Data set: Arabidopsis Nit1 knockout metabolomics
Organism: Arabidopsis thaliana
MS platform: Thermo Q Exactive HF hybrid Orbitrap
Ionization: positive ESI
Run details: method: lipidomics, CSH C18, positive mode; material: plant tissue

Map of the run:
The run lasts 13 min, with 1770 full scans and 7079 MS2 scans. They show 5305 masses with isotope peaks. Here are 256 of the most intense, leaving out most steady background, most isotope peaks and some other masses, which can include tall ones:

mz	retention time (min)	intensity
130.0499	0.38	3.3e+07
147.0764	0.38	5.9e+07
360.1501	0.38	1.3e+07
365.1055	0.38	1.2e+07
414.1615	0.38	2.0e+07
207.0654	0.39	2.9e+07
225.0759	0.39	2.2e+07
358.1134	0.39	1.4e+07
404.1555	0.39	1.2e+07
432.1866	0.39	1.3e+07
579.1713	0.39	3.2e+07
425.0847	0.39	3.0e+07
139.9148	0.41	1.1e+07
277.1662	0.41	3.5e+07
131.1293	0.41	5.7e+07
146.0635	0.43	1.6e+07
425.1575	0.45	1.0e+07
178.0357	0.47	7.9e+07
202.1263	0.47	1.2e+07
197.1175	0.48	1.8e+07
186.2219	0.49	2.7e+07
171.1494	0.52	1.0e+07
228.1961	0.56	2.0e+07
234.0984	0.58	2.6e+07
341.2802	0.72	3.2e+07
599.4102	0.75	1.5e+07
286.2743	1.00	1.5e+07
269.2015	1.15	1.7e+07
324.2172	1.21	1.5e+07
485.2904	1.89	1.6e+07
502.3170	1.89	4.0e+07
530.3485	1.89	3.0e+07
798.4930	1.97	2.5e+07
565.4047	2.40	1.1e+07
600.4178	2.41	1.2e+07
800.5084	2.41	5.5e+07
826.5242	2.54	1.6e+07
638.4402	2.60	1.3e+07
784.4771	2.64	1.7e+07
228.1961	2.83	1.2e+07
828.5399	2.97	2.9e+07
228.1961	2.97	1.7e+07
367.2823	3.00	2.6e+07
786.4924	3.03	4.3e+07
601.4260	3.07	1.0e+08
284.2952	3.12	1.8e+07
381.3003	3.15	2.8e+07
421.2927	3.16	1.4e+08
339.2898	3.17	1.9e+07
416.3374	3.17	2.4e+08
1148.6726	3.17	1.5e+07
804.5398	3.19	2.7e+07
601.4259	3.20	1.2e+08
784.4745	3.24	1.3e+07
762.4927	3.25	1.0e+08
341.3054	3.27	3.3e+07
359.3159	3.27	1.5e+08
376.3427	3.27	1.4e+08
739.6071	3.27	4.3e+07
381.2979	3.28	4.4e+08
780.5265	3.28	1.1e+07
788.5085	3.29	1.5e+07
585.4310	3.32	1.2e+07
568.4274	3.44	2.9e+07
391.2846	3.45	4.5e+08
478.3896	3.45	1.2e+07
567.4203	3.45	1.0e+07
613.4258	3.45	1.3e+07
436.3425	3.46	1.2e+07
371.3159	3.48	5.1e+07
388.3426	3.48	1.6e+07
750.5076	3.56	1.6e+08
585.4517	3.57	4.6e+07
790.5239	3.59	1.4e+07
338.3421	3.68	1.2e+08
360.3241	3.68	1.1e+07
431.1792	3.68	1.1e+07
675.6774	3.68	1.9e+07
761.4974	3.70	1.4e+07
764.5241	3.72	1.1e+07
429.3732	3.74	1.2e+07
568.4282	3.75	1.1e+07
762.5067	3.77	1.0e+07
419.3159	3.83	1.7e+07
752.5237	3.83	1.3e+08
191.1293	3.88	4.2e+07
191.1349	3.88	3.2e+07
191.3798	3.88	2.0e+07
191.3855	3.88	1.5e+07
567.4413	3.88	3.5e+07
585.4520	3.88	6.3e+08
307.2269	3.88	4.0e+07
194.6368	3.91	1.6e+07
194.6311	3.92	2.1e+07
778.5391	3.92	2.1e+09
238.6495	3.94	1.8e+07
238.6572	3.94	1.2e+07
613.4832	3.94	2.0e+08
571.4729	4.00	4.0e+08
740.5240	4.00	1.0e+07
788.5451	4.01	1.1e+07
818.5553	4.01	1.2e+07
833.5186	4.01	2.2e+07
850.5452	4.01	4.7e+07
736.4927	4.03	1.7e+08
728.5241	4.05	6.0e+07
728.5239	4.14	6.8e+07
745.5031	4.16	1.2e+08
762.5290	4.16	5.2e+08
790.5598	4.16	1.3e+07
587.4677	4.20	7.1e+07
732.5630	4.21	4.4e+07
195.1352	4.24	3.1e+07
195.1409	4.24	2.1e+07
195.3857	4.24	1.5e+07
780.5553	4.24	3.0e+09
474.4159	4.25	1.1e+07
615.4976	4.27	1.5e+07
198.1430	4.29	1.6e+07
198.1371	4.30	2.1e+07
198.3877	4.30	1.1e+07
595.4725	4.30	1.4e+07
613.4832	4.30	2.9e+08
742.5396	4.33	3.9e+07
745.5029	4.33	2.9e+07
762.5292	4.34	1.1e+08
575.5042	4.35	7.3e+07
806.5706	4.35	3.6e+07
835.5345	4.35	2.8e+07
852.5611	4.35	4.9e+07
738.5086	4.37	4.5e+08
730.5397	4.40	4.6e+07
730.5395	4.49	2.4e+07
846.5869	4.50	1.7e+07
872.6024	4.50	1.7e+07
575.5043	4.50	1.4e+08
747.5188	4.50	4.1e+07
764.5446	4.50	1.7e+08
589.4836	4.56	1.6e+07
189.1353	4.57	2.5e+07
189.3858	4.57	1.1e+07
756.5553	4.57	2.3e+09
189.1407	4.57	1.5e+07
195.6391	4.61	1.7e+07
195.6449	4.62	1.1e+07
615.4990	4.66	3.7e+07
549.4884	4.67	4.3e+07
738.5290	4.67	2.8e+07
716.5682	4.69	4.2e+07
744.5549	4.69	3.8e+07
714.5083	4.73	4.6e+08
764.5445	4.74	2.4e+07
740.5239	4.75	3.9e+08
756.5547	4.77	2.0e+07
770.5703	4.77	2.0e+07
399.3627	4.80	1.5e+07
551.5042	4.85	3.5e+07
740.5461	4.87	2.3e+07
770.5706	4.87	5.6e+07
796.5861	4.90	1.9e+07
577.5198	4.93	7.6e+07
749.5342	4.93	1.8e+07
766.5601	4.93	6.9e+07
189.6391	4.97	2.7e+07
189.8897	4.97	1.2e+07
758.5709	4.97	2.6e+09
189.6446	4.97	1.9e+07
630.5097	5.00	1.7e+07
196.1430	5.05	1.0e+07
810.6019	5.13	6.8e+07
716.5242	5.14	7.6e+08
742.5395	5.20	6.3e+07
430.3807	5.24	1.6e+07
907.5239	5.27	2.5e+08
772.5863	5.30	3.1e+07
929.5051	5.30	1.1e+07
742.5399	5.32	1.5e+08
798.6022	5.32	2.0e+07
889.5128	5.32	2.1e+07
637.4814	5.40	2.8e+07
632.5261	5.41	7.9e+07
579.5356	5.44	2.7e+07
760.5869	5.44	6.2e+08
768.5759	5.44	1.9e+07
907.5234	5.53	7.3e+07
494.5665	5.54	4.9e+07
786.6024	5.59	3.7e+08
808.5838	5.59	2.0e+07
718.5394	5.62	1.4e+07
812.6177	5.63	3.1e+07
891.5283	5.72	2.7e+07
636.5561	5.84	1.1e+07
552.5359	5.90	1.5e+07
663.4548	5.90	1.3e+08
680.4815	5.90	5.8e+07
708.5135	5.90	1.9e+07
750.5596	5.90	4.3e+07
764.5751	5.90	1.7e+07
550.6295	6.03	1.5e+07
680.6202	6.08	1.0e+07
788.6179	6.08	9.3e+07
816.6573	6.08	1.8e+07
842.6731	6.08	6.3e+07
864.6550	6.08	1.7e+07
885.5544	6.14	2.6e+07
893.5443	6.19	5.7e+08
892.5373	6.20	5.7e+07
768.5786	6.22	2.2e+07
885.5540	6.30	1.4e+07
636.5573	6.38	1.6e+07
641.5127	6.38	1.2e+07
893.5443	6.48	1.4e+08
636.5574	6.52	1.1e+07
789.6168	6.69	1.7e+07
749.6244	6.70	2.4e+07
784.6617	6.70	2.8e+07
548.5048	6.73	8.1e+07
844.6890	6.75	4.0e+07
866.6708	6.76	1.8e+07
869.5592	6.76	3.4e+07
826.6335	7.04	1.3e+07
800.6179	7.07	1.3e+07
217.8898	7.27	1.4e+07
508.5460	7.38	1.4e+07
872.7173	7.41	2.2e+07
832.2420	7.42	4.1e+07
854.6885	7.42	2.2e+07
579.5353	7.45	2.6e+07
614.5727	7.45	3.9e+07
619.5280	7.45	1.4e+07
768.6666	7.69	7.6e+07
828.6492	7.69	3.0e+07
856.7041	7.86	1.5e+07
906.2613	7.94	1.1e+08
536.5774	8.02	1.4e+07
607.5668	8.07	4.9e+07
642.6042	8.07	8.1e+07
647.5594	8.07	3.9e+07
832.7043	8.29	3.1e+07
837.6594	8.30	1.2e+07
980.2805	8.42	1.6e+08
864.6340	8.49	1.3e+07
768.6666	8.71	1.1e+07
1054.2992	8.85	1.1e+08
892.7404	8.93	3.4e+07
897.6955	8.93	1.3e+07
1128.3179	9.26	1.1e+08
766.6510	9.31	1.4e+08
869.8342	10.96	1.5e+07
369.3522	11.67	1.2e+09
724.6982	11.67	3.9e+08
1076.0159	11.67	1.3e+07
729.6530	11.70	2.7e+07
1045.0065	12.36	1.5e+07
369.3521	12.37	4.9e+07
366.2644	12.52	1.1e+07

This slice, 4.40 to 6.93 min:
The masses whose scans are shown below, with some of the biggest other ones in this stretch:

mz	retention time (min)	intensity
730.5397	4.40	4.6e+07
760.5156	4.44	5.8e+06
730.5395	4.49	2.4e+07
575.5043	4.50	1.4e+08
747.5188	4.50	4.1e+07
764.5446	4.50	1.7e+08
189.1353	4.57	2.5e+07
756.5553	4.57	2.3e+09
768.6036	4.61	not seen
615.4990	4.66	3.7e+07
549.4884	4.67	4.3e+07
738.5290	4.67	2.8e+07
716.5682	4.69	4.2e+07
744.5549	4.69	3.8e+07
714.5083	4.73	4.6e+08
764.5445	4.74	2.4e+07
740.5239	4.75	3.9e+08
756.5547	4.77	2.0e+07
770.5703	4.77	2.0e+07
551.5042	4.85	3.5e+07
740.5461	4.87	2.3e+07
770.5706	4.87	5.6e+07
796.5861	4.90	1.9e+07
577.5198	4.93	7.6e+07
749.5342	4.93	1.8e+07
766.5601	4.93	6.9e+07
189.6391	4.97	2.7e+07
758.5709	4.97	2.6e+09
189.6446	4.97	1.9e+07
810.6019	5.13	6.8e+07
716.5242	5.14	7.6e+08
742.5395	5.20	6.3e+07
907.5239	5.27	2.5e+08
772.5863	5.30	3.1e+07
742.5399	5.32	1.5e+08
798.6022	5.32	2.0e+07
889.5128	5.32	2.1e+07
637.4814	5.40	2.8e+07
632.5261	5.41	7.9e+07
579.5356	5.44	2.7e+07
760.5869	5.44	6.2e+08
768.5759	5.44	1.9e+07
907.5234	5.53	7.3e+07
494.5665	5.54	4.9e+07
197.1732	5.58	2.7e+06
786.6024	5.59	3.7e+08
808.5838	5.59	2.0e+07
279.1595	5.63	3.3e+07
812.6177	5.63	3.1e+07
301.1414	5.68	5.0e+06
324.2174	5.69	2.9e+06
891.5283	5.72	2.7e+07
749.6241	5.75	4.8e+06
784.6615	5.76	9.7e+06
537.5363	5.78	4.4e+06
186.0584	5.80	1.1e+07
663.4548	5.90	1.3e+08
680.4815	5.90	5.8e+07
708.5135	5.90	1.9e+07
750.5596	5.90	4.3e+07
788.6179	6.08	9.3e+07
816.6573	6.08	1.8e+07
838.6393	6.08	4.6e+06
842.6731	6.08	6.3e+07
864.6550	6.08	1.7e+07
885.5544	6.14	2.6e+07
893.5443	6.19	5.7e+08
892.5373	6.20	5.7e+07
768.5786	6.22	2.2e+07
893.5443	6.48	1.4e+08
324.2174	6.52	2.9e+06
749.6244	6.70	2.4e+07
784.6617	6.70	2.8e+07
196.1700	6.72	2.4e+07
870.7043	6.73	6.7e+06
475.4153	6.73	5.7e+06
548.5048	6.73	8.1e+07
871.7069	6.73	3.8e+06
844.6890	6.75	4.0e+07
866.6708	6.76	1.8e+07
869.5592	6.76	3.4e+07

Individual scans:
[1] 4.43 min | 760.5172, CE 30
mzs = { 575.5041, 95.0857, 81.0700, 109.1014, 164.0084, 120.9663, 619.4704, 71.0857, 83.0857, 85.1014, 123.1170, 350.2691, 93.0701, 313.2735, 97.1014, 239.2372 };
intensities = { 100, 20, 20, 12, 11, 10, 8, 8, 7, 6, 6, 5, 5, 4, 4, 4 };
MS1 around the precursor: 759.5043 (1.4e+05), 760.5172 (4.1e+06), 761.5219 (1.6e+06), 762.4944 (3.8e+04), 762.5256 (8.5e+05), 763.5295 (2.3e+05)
The ion is C40H75NO10P+.
Peak formulas, by exact mass:
- 71.0857: C5H11+
- 81.0700: C6H9+
- 83.0857: C6H11+
- 85.1014: C6H13+
- 93.0701: C7H9+
- 95.0857: C7H11+
- 97.1014: C7H13+
- 109.1014: C8H13+
- 123.1170: C9H15+
- 239.2372: C16H31O+
- 313.2735: C19H37O3+
- 350.2691: C21H36NO3+
- 575.5041: C37H67O4+ loss of C3H8NO6P
- 619.4704: C34H68O7P+ loss of C6H7NO3

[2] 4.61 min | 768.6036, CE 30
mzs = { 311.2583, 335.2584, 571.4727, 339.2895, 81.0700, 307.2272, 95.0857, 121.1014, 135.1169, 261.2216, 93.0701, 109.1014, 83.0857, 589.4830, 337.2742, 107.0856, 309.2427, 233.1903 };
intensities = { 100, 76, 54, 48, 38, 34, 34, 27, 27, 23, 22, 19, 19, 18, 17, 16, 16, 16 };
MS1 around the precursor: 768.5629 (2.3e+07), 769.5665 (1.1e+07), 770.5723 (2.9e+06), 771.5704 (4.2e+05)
Fragments with one fitting formula: 135.1169 C10H15+, 121.1014 C9H13+, 109.1014 C8H13+, 107.0856 C8H11+, 95.0857 C7H11+, 93.0701 C7H9+, 83.0857 C6H11+, 81.0700 C6H9+. Formula: undetermined. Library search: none.

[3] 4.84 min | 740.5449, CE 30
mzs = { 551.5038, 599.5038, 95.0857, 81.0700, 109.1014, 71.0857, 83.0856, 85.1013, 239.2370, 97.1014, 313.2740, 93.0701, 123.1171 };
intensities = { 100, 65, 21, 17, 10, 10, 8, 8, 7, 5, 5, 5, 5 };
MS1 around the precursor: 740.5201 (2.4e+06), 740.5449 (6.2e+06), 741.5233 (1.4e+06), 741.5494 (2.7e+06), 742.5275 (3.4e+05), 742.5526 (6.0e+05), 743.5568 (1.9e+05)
The ion is C38H79NO10P+. Likely class: Glycerophospholipids. This ion alone may not settle the call.
Peak formulas, by exact mass:
- 71.0857: C5H11+
- 81.0700: C6H9+
- 83.0856: C6H11+
- 85.1013: C6H13+
- 93.0701: C7H9+
- 95.0857: C7H11+
- 97.1014: C7H13+
- 109.1014: C8H13+
- 123.1171: C9H15+
- 239.2370: C16H31O+
- 313.2740: C19H37O3+
- 551.5038: C35H67O4+

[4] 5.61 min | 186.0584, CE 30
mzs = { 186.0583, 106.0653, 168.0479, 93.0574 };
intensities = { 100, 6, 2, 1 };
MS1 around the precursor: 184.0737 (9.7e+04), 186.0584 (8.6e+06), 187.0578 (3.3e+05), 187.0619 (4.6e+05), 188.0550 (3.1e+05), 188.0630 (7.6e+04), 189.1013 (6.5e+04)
Ion formula probably C8H12NO2S+. The call may need more than this one scan.
Peak formulas, by exact mass:
- 93.0574: C6H7N+•
- 106.0653: C7H8N+ loss of CH4O2S
- 168.0479: C8H10NOS+ loss of H2O
- 186.0583: C8H12NO2S+ precursor

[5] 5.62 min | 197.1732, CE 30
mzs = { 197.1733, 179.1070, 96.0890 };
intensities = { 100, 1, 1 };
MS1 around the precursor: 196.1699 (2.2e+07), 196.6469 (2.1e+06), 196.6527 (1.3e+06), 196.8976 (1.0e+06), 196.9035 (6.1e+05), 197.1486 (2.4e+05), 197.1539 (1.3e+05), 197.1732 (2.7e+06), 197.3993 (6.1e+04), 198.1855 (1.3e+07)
The ion is C12H22NO+. The selected precursor is its M+1 isotope peak.

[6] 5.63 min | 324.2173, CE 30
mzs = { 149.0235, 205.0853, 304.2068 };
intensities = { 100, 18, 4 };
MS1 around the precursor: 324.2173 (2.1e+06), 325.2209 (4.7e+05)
Ion C18H30NO4+, likely [M+NH4]+ of C18H26O4; structure open.
Peak formulas, by exact mass:
- 149.0235: C8H5O3+
Ranked candidates for C18H26O4 [M+NH4]+:
- 1-O-butyl 2-O-hexyl benzene-1,2-dicarboxylate, CCCCCCOC(=O)c1ccccc1C(=O)OCCCC, p=12%
- none of these, p=88%

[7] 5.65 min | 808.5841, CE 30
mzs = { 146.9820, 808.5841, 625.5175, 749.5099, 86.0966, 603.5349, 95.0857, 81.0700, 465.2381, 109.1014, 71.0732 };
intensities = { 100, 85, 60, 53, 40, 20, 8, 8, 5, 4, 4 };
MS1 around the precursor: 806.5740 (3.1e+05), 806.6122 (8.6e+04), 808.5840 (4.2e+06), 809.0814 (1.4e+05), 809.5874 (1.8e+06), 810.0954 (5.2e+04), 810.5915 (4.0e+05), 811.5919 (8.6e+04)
Ion C44H84NNaO8P+, likely [M+Na]+ of C44H84NO8P; structure open. Likely class: Glycerophospholipids.
Peak formulas, by exact mass:
- 81.0700: C6H9+
- 86.0966: C5H12N+
- 95.0857: C7H11+
- 109.1014: C8H13+
- 146.9820: C2H5NaO4P+
- 465.2381: C23H39NaO6P+
- 749.5099: C41H75NaO8P+ loss of C3H9N
- 808.5841: C44H84NNaO8P+ precursor

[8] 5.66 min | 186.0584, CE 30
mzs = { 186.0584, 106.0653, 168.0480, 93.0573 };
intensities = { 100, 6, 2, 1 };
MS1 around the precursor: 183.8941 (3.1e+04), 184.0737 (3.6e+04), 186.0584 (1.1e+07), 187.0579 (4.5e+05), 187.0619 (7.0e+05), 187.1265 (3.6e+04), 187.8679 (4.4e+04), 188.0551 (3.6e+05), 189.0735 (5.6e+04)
Ion formula probably C8H12NO2S+. The call may need more than this one scan.
Peak formulas, by exact mass:
- 93.0573: C6H7N+•
- 106.0653: C7H8N+ loss of CH4O2S
- 168.0480: C8H10NOS+ loss of H2O
- 186.0584: C8H12NO2S+ precursor

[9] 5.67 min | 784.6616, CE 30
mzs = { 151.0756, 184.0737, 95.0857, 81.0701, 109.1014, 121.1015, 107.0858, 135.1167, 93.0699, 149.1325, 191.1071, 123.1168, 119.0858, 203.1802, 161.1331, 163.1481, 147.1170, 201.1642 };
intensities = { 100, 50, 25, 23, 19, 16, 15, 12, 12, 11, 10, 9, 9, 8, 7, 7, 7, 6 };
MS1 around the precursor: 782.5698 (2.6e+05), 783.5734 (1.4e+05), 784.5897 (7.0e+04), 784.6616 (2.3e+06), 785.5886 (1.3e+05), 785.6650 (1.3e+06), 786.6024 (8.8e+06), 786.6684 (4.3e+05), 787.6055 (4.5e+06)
Fragments with one fitting formula: 163.1481 C12H19+, 161.1331 C12H17+, 151.0756 C9H11O2+, 149.1325 C11H17+, 147.1170 C11H15+, 135.1167 C10H15+, 123.1168 C9H15+, 121.1015 C9H13+, 119.0858 C9H11+, 109.1014 C8H13+, 107.0858 C8H11+, 95.0857 C7H11+, 93.0699 C7H9+, 81.0701 C6H9+. Formula: undetermined. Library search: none.

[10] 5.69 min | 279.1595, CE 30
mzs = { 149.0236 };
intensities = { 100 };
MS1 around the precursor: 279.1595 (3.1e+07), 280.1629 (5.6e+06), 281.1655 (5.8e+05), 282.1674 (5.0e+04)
[M+H]+ of C16H22O4; a weak lead is Dibutyl phthalate, CCCCOC(=O)c1ccccc1C(=O)OCCCC or something close to it. Likely class: Benzene and substituted derivatives.
Peak formulas, by exact mass:
- 149.0236: C8H5O3+ loss of C8H18O
Ranked candidates for C16H22O4 [M+H]+:
- Dibutyl phthalate, CCCCOC(=O)c1ccccc1C(=O)OCCCC, p=48%
- Diisobutyl phthalate, CC(C)COC(=O)c1ccccc1C(=O)OCC(C)C, p=7%
- Octyl hydrogen phthalate, CCCCCCCCOC(=O)c1ccccc1C(=O)O, p=5%
- MEHP, CCCCC(CC)COC(=O)c1ccccc1C(=O)O, p=4%
- none of these, p=36%

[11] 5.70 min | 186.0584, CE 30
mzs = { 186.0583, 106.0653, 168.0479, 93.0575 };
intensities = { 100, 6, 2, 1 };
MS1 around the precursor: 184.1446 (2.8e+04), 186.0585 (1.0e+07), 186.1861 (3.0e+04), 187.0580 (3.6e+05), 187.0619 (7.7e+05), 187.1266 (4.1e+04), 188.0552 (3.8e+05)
Ion formula probably C8H12NO2S+. The call may need more than this one scan.
Peak formulas, by exact mass:
- 93.0575: C6H7N+•
- 106.0653: C7H8N+ loss of CH4O2S
- 168.0479: C8H10NOS+ loss of H2O
- 186.0583: C8H12NO2S+ precursor

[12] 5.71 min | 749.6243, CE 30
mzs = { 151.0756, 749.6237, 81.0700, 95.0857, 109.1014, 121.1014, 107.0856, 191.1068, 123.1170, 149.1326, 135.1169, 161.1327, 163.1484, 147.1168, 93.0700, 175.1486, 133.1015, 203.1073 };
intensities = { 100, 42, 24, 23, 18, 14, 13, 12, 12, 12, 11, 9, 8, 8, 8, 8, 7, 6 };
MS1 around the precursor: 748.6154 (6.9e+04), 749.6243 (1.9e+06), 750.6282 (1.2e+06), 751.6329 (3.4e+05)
Ion formula probably C53H81O2+. Likely class: Prenol lipids.
Peak formulas, by exact mass:
- 81.0700: C6H9+
- 93.0700: C7H9+
- 95.0857: C7H11+
- 107.0856: C8H11+
- 109.1014: C8H13+
- 121.1014: C9H13+
- 123.1170: C9H15+
- 133.1015: C10H13+
- 135.1169: C10H15+
- 147.1168: C11H15+
- 149.1326: C11H17+
- 151.0756: C9H11O2+
- 161.1327: C12H17+
- 163.1484: C12H19+
- 175.1486: C13H19+
- 191.1068: C12H15O2+
- 203.1073: C13H15O2+
- 749.6237: C53H81O2+ precursor
Ranked candidates for C53H80O2 [M+H]+:
- Plastoquinone, CC(C)=CCCC(C)=CCCC(C)=CCCC(C)=CCCC(C)=CCCC(C)=CCCC(C)=CCCC(C)=CCCC(C)=CCC1=CC(=O)C(C)=C(C)C1=O, p=23%
- CC(C)=CCCC(C)=CCCC(C)=CCCC(C)=CCCC(C)=CCCC=C(C)CCC(C)=CCCC(C)=CCCC(C)=CCC1=CC(=O)C(C)=C(C)C1=O, p=4%
- none of these, p=73%

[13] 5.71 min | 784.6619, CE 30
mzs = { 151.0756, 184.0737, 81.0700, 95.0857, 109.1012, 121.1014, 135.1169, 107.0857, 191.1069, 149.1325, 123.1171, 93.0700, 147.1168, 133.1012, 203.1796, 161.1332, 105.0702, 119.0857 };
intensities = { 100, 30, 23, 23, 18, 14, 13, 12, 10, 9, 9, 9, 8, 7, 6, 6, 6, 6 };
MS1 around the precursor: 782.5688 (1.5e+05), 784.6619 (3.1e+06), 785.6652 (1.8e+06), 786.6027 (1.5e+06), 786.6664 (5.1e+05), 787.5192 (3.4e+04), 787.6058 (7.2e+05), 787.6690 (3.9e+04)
Ion formula probably C53H86NO3+.
Peak formulas, by exact mass:
- 81.0700: C6H9+
- 93.0700: C7H9+
- 95.0857: C7H11+
- 105.0702: C8H9+
- 107.0857: C8H11+
- 109.1012: C8H13+
- 119.0857: C9H11+
- 121.1014: C9H13+
- 123.1171: C9H15+
- 133.1012: C10H13+
- 135.1169: C10H15+
- 147.1168: C11H15+
- 149.1325: C11H17+
- 151.0756: C9H11O2+
- 161.1332: C12H17+
- 191.1069: C12H15O2+
- 203.1796: C15H23+

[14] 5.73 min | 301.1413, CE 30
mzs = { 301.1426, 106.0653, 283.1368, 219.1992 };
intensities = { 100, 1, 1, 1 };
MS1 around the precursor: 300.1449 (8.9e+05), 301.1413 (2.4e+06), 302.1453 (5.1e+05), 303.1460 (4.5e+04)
The ion is C16H22NaO4+. This ion alone may not settle the call.

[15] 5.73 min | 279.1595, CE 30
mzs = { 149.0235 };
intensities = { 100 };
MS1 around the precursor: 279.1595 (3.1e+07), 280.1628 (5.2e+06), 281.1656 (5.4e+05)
[M+H]+ of C16H22O4; a weak lead is Dibutyl phthalate, CCCCOC(=O)c1ccccc1C(=O)OCCCC or something close to it. Likely class: Benzene and substituted derivatives.
Peak formulas, by exact mass:
- 149.0235: C8H5O3+ loss of C8H18O
Ranked candidates for C16H22O4 [M+H]+:
- Dibutyl phthalate, CCCCOC(=O)c1ccccc1C(=O)OCCCC, p=48%
- Diisobutyl phthalate, CC(C)COC(=O)c1ccccc1C(=O)OCC(C)C, p=7%
- Octyl hydrogen phthalate, CCCCCCCCOC(=O)c1ccccc1C(=O)O, p=5%
- MEHP, CCCCC(CC)COC(=O)c1ccccc1C(=O)O, p=4%
- none of these, p=36%

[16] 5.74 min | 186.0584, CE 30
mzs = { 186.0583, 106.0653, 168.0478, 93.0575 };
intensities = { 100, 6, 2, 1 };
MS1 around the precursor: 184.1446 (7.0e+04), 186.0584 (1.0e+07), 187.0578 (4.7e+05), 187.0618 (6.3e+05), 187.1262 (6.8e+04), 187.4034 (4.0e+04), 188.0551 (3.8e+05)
Ion formula probably C8H12NO2S+. The call may need more than this one scan.
Peak formulas, by exact mass:
- 93.0575: C6H7N+•
- 106.0653: C7H8N+ loss of CH4O2S
- 168.0478: C8H10NOS+ loss of H2O
- 186.0583: C8H12NO2S+ precursor

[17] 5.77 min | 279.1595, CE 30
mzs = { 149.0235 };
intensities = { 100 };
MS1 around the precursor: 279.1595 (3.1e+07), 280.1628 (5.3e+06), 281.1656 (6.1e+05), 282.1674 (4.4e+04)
[M+H]+ of C16H22O4; a weak lead is Dibutyl phthalate, CCCCOC(=O)c1ccccc1C(=O)OCCCC or something close to it.
Peak formulas, by exact mass:
- 149.0235: C8H5O3+ loss of C8H18O
Ranked candidates for C16H22O4 [M+H]+:
- Dibutyl phthalate, CCCCOC(=O)c1ccccc1C(=O)OCCCC, p=48%
- Diisobutyl phthalate, CC(C)COC(=O)c1ccccc1C(=O)OCC(C)C, p=7%
- Octyl hydrogen phthalate, CCCCCCCCOC(=O)c1ccccc1C(=O)O, p=5%
- MEHP, CCCCC(CC)COC(=O)c1ccccc1C(=O)O, p=4%
- none of these, p=36%

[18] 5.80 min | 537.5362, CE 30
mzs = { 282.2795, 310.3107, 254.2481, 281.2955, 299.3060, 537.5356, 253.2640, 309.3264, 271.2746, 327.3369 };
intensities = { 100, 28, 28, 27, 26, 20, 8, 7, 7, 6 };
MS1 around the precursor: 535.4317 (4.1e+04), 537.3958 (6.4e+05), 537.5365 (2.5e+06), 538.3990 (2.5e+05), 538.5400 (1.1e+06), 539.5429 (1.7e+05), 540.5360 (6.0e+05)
[M+H]+ of C34H68N2O2; a weak lead is N-[2-(hexadecanoylamino)ethyl]hexadecanamide, CCCCCCCCCCCCCCCC(=O)NCCNC(=O)CCCCCCCCCCCCCCC or something close to it. Likely class: Fatty Acyls.
Peak formulas, by exact mass:
- 253.2640: C16H33N2+
- 254.2481: C16H32NO+
- 271.2746: C16H35N2O+
- 281.2955: C18H37N2+
- 282.2795: C18H36NO+
- 299.3060: C18H39N2O+
- 309.3264: C20H41N2+
- 310.3107: C20H40NO+
- 327.3369: C20H43N2O+
- 537.5356: C34H69N2O2+ precursor

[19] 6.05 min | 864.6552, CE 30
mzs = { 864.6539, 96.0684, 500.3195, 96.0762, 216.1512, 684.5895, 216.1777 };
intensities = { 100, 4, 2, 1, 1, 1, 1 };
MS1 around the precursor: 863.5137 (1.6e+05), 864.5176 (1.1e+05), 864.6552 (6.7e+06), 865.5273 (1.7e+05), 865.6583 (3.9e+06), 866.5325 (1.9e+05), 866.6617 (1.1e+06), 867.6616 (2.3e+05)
The ion is C48H91NNaO10+.

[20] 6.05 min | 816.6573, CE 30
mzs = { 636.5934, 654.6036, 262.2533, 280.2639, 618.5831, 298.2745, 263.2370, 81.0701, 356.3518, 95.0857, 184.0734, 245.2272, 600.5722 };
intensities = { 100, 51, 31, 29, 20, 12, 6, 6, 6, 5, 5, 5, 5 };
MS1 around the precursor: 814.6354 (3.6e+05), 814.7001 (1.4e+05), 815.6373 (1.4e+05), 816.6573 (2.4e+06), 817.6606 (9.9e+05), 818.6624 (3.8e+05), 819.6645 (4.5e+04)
A weak lead: HexCer 40:1;O4, C46H89NO10, [M+H]+.
Peak formulas, by exact mass:
- 81.0701: C6H9+
- 95.0857: C7H11+
- 245.2272: C18H29+
- 262.2533: C18H32N+
- 263.2370: C18H31O+
- 280.2639: C18H34NO+
- 298.2745: C18H36NO2+
- 356.3518: C22H46NO2+
- 618.5831: C40H76NO3+ loss of C6H14O7
- 636.5934: C40H78NO4+ loss of C6H12O6
- 654.6036: C40H80NO5+ loss of C6H10O5

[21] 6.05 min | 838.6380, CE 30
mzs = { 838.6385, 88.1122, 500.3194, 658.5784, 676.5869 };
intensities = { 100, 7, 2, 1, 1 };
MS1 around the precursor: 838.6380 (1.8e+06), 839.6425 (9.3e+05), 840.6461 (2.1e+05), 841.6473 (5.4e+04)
Appears at about the same time as scan 20, and the two masses fit one molecule, C46H89NO10, as [M+H]+ there and [M+Na]+ here. So this ion is probably C46H89NNaO10+.
Peak formulas, by exact mass:
- 88.1122: C5H14N+
- 500.3194: C24H47NNaO8+
- 676.5869: C40H79NNaO5+ loss of C6H10O5
- 838.6385: C46H89NNaO10+ precursor

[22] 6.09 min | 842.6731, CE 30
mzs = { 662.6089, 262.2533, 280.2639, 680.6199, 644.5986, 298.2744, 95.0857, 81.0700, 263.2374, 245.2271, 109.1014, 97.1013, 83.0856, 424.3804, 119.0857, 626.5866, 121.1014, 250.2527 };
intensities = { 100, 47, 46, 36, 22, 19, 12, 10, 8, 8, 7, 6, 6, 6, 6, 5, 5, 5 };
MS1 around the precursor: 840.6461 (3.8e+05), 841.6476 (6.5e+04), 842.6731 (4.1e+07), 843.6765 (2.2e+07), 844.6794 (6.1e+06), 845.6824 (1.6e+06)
Likely the lipid HexCer 42:2;O4 (C48H91NO10, [M+H]+).
Peak formulas, by exact mass:
- 81.0700: C6H9+
- 83.0856: C6H11+
- 95.0857: C7H11+
- 97.1013: C7H13+
- 109.1014: C8H13+
- 119.0857: C9H11+
- 121.1014: C9H13+
- 245.2271: C18H29+
- 250.2527: C17H32N+
- 262.2533: C18H32N+
- 263.2374: C18H31O+
- 280.2639: C18H34NO+
- 298.2744: C18H36NO2+
- 424.3804: C26H50NO3+
- 644.5986: C42H78NO3+ loss of C6H14O7
- 662.6089: C42H80NO4+ loss of C6H12O6
- 680.6199: C42H82NO5+ loss of C6H10O5

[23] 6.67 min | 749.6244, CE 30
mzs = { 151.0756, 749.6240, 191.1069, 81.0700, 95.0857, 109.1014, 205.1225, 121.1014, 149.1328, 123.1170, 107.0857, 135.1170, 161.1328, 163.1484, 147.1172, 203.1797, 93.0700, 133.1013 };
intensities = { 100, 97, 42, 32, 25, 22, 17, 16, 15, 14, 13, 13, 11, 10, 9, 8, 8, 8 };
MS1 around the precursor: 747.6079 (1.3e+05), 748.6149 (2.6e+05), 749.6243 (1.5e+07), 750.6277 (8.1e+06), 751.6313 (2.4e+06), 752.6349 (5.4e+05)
Ion formula probably C53H81O2+.
Peak formulas, by exact mass:
- 81.0700: C6H9+
- 93.0700: C7H9+
- 95.0857: C7H11+
- 107.0857: C8H11+
- 109.1014: C8H13+
- 121.1014: C9H13+
- 123.1170: C9H15+
- 133.1013: C10H13+
- 135.1170: C10H15+
- 147.1172: C11H15+
- 149.1328: C11H17+
- 151.0756: C9H11O2+
- 161.1328: C12H17+
- 163.1484: C12H19+
- 191.1069: C12H15O2+
- 203.1797: C15H23+
- 205.1225: C13H17O2+
- 749.6240: C53H81O2+ precursor
Ranked candidates for C53H80O2 [M+H]+:
- Plastoquinone, CC(C)=CCCC(C)=CCCC(C)=CCCC(C)=CCCC(C)=CCCC(C)=CCCC(C)=CCCC(C)=CCCC(C)=CCC1=CC(=O)C(C)=C(C)C1=O, p=23%
- CC(C)=CCCC(C)=CCCC(C)=CCCC(C)=CCCC(C)=CCCC=C(C)CCC(C)=CCCC(C)=CCCC(C)=CCC1=CC(=O)C(C)=C(C)C1=O, p=4%
- none of these, p=73%

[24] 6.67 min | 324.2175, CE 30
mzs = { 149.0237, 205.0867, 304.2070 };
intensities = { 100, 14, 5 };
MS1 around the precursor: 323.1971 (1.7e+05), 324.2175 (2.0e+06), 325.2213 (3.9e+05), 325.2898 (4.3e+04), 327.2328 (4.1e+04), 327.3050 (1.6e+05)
Ion C18H30NO4+, likely [M+NH4]+ of C18H26O4; structure open. Likely class: Benzene and substituted derivatives.
Peak formulas, by exact mass:
- 149.0237: C8H5O3+
Ranked candidates for C18H26O4 [M+NH4]+:
- 1-O-butyl 2-O-hexyl benzene-1,2-dicarboxylate, CCCCCCOC(=O)c1ccccc1C(=O)OCCCC, p=12%
- none of these, p=88%

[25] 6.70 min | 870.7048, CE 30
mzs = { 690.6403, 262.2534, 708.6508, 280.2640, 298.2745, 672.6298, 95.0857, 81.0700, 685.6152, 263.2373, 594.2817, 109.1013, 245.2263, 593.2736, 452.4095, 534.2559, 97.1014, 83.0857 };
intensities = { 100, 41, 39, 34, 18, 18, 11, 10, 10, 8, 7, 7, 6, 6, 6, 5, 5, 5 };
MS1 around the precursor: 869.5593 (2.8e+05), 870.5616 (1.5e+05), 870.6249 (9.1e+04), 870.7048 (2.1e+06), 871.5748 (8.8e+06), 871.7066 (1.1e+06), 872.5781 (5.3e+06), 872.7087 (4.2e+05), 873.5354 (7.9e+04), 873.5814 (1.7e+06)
A weak lead: HexCer 44:2;O4, C50H95NO10, [M+H]+.
Peak formulas, by exact mass:
- 81.0700: C6H9+
- 83.0857: C6H11+
- 95.0857: C7H11+
- 97.1014: C7H13+
- 109.1013: C8H13+
- 245.2263: C18H29+
- 262.2534: C18H32N+
- 263.2373: C18H31O+
- 280.2640: C18H34NO+
- 298.2745: C18H36NO2+
- 452.4095: C28H54NO3+
- 672.6298: C44H82NO3+ loss of C6H14O7
- 690.6403: C44H84NO4+ loss of C6H12O6
- 708.6508: C44H86NO5+ loss of C6H10O5

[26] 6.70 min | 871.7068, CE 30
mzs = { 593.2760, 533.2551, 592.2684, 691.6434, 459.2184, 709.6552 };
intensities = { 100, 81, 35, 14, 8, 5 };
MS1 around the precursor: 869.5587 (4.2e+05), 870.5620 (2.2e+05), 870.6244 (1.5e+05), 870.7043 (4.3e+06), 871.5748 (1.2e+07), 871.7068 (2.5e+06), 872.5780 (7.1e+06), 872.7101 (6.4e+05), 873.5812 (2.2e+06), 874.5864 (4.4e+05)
The ion is C50H96NO10+. The selected precursor is its M+1 isotope peak. The spectrum may be mixed.

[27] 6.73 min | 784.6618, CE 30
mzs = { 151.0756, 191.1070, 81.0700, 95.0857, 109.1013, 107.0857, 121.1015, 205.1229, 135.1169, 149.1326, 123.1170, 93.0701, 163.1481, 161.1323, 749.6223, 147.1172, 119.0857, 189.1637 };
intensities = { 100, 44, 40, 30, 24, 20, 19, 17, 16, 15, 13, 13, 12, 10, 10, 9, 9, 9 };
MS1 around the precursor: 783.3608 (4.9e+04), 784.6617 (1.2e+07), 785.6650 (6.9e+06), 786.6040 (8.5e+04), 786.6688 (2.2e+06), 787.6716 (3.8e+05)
Ion formula probably C53H86NO3+.
Peak formulas, by exact mass:
- 81.0700: C6H9+
- 93.0701: C7H9+
- 95.0857: C7H11+
- 107.0857: C8H11+
- 109.1013: C8H13+
- 119.0857: C9H11+
- 121.1015: C9H13+
- 123.1170: C9H15+
- 135.1169: C10H15+
- 147.1172: C11H15+
- 149.1326: C11H17+
- 151.0756: C9H11O2+
- 161.1323: C12H17+
- 163.1481: C12H19+
- 189.1637: C14H21+
- 191.1070: C12H15O2+
- 205.1229: C13H17O2+
- 749.6223: C53H81O2+ loss of H2O + NH3

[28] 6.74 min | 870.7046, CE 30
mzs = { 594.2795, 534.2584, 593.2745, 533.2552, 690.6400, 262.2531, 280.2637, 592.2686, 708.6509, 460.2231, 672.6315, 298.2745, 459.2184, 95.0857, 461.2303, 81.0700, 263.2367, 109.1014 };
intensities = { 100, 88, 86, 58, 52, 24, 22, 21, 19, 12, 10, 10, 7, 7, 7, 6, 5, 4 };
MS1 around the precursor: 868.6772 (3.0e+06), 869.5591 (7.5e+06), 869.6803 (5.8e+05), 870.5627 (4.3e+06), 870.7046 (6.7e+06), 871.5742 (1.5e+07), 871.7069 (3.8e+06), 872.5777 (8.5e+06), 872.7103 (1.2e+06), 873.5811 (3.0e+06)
The ion is C50H96NO10+. Much of the strong signal is not assigned to this ion.

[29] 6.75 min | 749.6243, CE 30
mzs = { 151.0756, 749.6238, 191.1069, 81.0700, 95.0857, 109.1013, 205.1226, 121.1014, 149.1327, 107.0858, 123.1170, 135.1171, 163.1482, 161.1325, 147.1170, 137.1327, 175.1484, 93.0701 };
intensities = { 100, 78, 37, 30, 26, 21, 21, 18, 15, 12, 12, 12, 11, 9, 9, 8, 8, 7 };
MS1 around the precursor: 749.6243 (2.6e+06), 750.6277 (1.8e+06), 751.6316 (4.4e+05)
Appears at about the same time as scan 27, and the two masses fit one molecule, C53H82O3, as [M+NH4]+ there and [M+H-H2O]+ here. So this ion is probably C53H81O2+.
Peak formulas, by exact mass:
- 81.0700: C6H9+
- 93.0701: C7H9+
- 95.0857: C7H11+
- 107.0858: C8H11+
- 109.1013: C8H13+
- 121.1014: C9H13+
- 123.1170: C9H15+
- 135.1171: C10H15+
- 137.1327: C10H17+
- 147.1170: C11H15+
- 149.1327: C11H17+
- 151.0756: C9H11O2+
- 161.1325: C12H17+
- 163.1482: C12H19+
- 175.1484: C13H19+
- 191.1069: C12H15O2+
- 205.1226: C13H17O2+
- 749.6238: C53H81O2+ precursor
Ranked candidates for C53H80O2 [M+H]+:
- Plastoquinone, CC(C)=CCCC(C)=CCCC(C)=CCCC(C)=CCCC(C)=CCCC(C)=CCCC(C)=CCCC(C)=CCCC(C)=CCC1=CC(=O)C(C)=C(C)C1=O, p=23%
- CC(C)=CCCC(C)=CCCC(C)=CCCC(C)=CCCC(C)=CCCC=C(C)CCC(C)=CCCC(C)=CCCC(C)=CCC1=CC(=O)C(C)=C(C)C1=O, p=4%
- none of these, p=73%

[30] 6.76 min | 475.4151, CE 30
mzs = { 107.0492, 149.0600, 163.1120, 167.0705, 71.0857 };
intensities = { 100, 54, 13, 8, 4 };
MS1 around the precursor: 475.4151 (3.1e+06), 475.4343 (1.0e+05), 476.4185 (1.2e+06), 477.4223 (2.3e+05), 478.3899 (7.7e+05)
Likely octadecyl 3-(3-tert-butyl-4-hydroxyphenyl)propanoate, CCCCCCCCCCCCCCCCCCOC(=O)CCc1ccc(O)c(C(C)(C)C)c1 or a close isomer (C31H54O3, [M+H]+). Likely class: Fatty Acyls.
Peak formulas, by exact mass:
- 71.0857: C5H11+
- 107.0492: C7H7O+
- 149.0600: C9H9O2+
- 163.1120: C11H15O+
- 167.0705: C9H11O3+

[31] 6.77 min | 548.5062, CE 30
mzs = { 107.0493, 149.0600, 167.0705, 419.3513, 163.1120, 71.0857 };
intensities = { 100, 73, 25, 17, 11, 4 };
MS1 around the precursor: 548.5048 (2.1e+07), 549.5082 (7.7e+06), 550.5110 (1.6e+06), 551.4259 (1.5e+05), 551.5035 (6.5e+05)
Likely Irganox 1076, CCCCCCCCCCCCCCCCCCOC(=O)CCc1cc(C(C)(C)C)c(O)c(C(C)(C)C)c1 or a close isomer (C35H62O3, [M+NH4]+). Likely class: Fatty Acyls.
Peak formulas, by exact mass:
- 71.0857: C5H11+
- 107.0493: C7H7O+
- 149.0600: C9H9O2+
- 163.1120: C11H15O+
- 167.0705: C9H11O3+
- 419.3513: C27H47O3+ loss of C8H19N

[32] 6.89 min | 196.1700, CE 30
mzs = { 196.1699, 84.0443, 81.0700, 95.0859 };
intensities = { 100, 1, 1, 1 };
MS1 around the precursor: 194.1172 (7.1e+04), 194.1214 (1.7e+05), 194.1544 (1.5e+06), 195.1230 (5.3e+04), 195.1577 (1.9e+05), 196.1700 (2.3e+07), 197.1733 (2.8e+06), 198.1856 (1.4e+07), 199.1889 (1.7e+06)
The ion is C12H22NO+.
Peak formulas, by exact mass:
- 81.0700: C6H9+ loss of C6H13NO
- 84.0443: C4H6NO+ loss of C8H16
- 95.0859: C7H11+ loss of C5H11NO
- 196.1699: C12H22NO+ precursor

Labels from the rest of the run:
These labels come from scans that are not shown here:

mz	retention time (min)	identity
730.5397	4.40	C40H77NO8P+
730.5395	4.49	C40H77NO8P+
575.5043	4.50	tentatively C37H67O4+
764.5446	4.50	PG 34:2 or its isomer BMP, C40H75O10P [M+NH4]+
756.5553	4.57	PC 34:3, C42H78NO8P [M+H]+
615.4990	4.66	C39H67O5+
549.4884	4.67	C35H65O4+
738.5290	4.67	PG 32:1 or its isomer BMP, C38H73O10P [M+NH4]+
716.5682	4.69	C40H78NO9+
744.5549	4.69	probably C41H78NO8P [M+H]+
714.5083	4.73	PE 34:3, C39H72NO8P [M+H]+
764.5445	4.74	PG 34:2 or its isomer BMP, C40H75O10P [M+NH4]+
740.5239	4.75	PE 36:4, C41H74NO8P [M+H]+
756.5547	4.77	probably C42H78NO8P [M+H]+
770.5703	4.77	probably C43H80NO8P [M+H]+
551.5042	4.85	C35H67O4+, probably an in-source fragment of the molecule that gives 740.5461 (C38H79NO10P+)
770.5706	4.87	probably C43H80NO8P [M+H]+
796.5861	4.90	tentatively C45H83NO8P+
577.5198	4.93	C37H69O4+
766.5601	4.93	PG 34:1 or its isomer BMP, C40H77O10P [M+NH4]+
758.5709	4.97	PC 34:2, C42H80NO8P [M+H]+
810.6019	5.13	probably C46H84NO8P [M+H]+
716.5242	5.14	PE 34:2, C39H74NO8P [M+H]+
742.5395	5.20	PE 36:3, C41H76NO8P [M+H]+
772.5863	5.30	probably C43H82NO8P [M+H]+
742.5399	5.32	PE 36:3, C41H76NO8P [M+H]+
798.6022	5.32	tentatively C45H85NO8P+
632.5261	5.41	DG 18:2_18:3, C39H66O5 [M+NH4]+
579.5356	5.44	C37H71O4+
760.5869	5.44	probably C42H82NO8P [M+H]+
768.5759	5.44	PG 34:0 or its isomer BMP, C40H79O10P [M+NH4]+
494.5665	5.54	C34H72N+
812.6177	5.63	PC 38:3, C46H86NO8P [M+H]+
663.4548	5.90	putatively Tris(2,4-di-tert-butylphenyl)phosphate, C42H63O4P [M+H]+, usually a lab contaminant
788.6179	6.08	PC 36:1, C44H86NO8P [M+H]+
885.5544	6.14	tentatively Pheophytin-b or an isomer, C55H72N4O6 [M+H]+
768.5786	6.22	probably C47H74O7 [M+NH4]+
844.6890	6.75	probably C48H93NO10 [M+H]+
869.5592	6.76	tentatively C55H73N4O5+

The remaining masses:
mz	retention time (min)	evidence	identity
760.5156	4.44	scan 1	C40H75NO10P+
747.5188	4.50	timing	probably [M+H]+ of the molecule that gives 764.5446 (PG 34:2 or its isomer BMP)
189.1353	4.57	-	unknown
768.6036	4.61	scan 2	unknown
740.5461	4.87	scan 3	probably C38H79NO10P+
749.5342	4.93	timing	probably [M+H]+ of the molecule that gives 766.5601 (PG 34:1 or its isomer BMP)
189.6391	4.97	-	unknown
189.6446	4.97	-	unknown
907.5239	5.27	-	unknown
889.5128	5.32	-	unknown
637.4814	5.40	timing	probably [M+Na]+ of the molecule that gives 632.5261 (DG 18:2_18:3)
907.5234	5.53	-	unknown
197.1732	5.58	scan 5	perhaps an isotope peak of C12H22NO+
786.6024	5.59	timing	probably [M+H]+ of the molecule that gives 808.5838 (C44H84NO8P)
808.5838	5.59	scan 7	probably C44H84NO8P [M+Na]+
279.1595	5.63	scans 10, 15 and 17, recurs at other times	tentatively Dibutyl phthalate or an isomer, C16H22O4 [M+H]+, usually a lab contaminant (perhaps background, or a peak's tail)
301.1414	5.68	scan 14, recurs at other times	probably C16H22NaO4+ (perhaps background, or a peak's tail)
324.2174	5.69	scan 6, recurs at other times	probably C18H26O4 [M+NH4]+ (perhaps background, or a peak's tail)
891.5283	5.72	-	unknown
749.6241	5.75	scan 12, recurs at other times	tentatively C53H81O2+ (perhaps background, or a peak's tail)
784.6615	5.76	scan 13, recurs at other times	tentatively C53H86NO3+ (perhaps background, or a peak's tail)
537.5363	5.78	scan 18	tentatively N-[2-(hexadecanoylamino)ethyl]hexadecanamide or an isomer, C34H68N2O2 [M+H]+, usually a lab contaminant
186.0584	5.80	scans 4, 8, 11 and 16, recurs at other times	tentatively C8H12NO2S+ (perhaps background, or a peak's tail)
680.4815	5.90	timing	probably [M+NH4]+ of the molecule that gives 663.4548 (putatively Tris(2,4-di-tert-butylphenyl)phosphate), usually a lab contaminant
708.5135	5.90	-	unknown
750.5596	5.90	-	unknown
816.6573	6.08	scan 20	tentatively HexCer 40:1;O4, C46H89NO10 [M+H]+
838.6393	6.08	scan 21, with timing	probably [M+Na]+ of the molecule that gives 816.6573 (tentatively HexCer 40:1;O4)
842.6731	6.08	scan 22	likely HexCer 42:2;O4, C48H91NO10 [M+H]+
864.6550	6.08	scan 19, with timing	probably [M+Na]+ of the molecule that gives 842.6731 (likely HexCer 42:2;O4)
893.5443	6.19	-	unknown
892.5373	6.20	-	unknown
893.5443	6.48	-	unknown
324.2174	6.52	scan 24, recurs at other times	probably C18H26O4 [M+NH4]+ (perhaps background, or a peak's tail)
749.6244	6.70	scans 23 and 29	tentatively C53H81O2+
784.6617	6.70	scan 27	tentatively C53H86NO3+
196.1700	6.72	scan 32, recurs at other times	C12H22NO+ (perhaps background, or a peak's tail)
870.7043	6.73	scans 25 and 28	tentatively HexCer 44:2;O4, C50H95NO10 [M+H]+
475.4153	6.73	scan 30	likely octadecyl 3-(3-tert-butyl-4-hydroxyphenyl)propanoate or an isomer, C31H54O3 [M+H]+, usually a lab contaminant
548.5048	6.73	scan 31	likely Irganox 1076 or an isomer, C35H62O3 [M+NH4]+, usually a lab contaminant
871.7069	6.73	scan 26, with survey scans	probably an isotope peak of 870.7043
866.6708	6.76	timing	probably [M+Na]+ of the molecule that gives 844.6890 (C48H93NO10)

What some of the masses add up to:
- At 4.50 min, 2 masses probably come from one molecule, PG 34:2 or its isomer BMP (C40H75O10P): 764.5446 [M+NH4]+ and 747.5188 [M+H]+.
- At 4.93 min, 2 masses probably come from one molecule, PG 34:1 or its isomer BMP (C40H77O10P): 766.5601 [M+NH4]+ and 749.5342 [M+H]+.
- At 5.41 min, 2 masses probably come from one molecule, DG 18:2_18:3 (C39H66O5): 632.5261 [M+NH4]+ and 637.4814 [M+Na]+.
- At 5.59 min, 2 masses probably come from one molecule, C44H84NO8P: 808.5838 [M+Na]+ and 786.6024 [M+H]+.
- At 5.90 min, 2 masses probably come from one molecule, putatively Tris(2,4-di-tert-butylphenyl)phosphate (C42H63O4P), usually a lab contaminant: 663.4548 [M+H]+ and 680.4815 [M+NH4]+.
- At 6.08 min, 2 masses probably come from one molecule, likely HexCer 42:2;O4 (C48H91NO10): 842.6731 [M+H]+ and 864.6550 [M+Na]+.
- At 6.08 min, 2 masses probably come from one molecule, tentatively HexCer 40:1;O4 (C46H89NO10): 816.6573 [M+H]+ and 838.6393 [M+Na]+.
- At 6.75 min, 2 masses probably come from one molecule, C48H93NO10: 844.6890 [M+H]+ and 866.6708 [M+Na]+.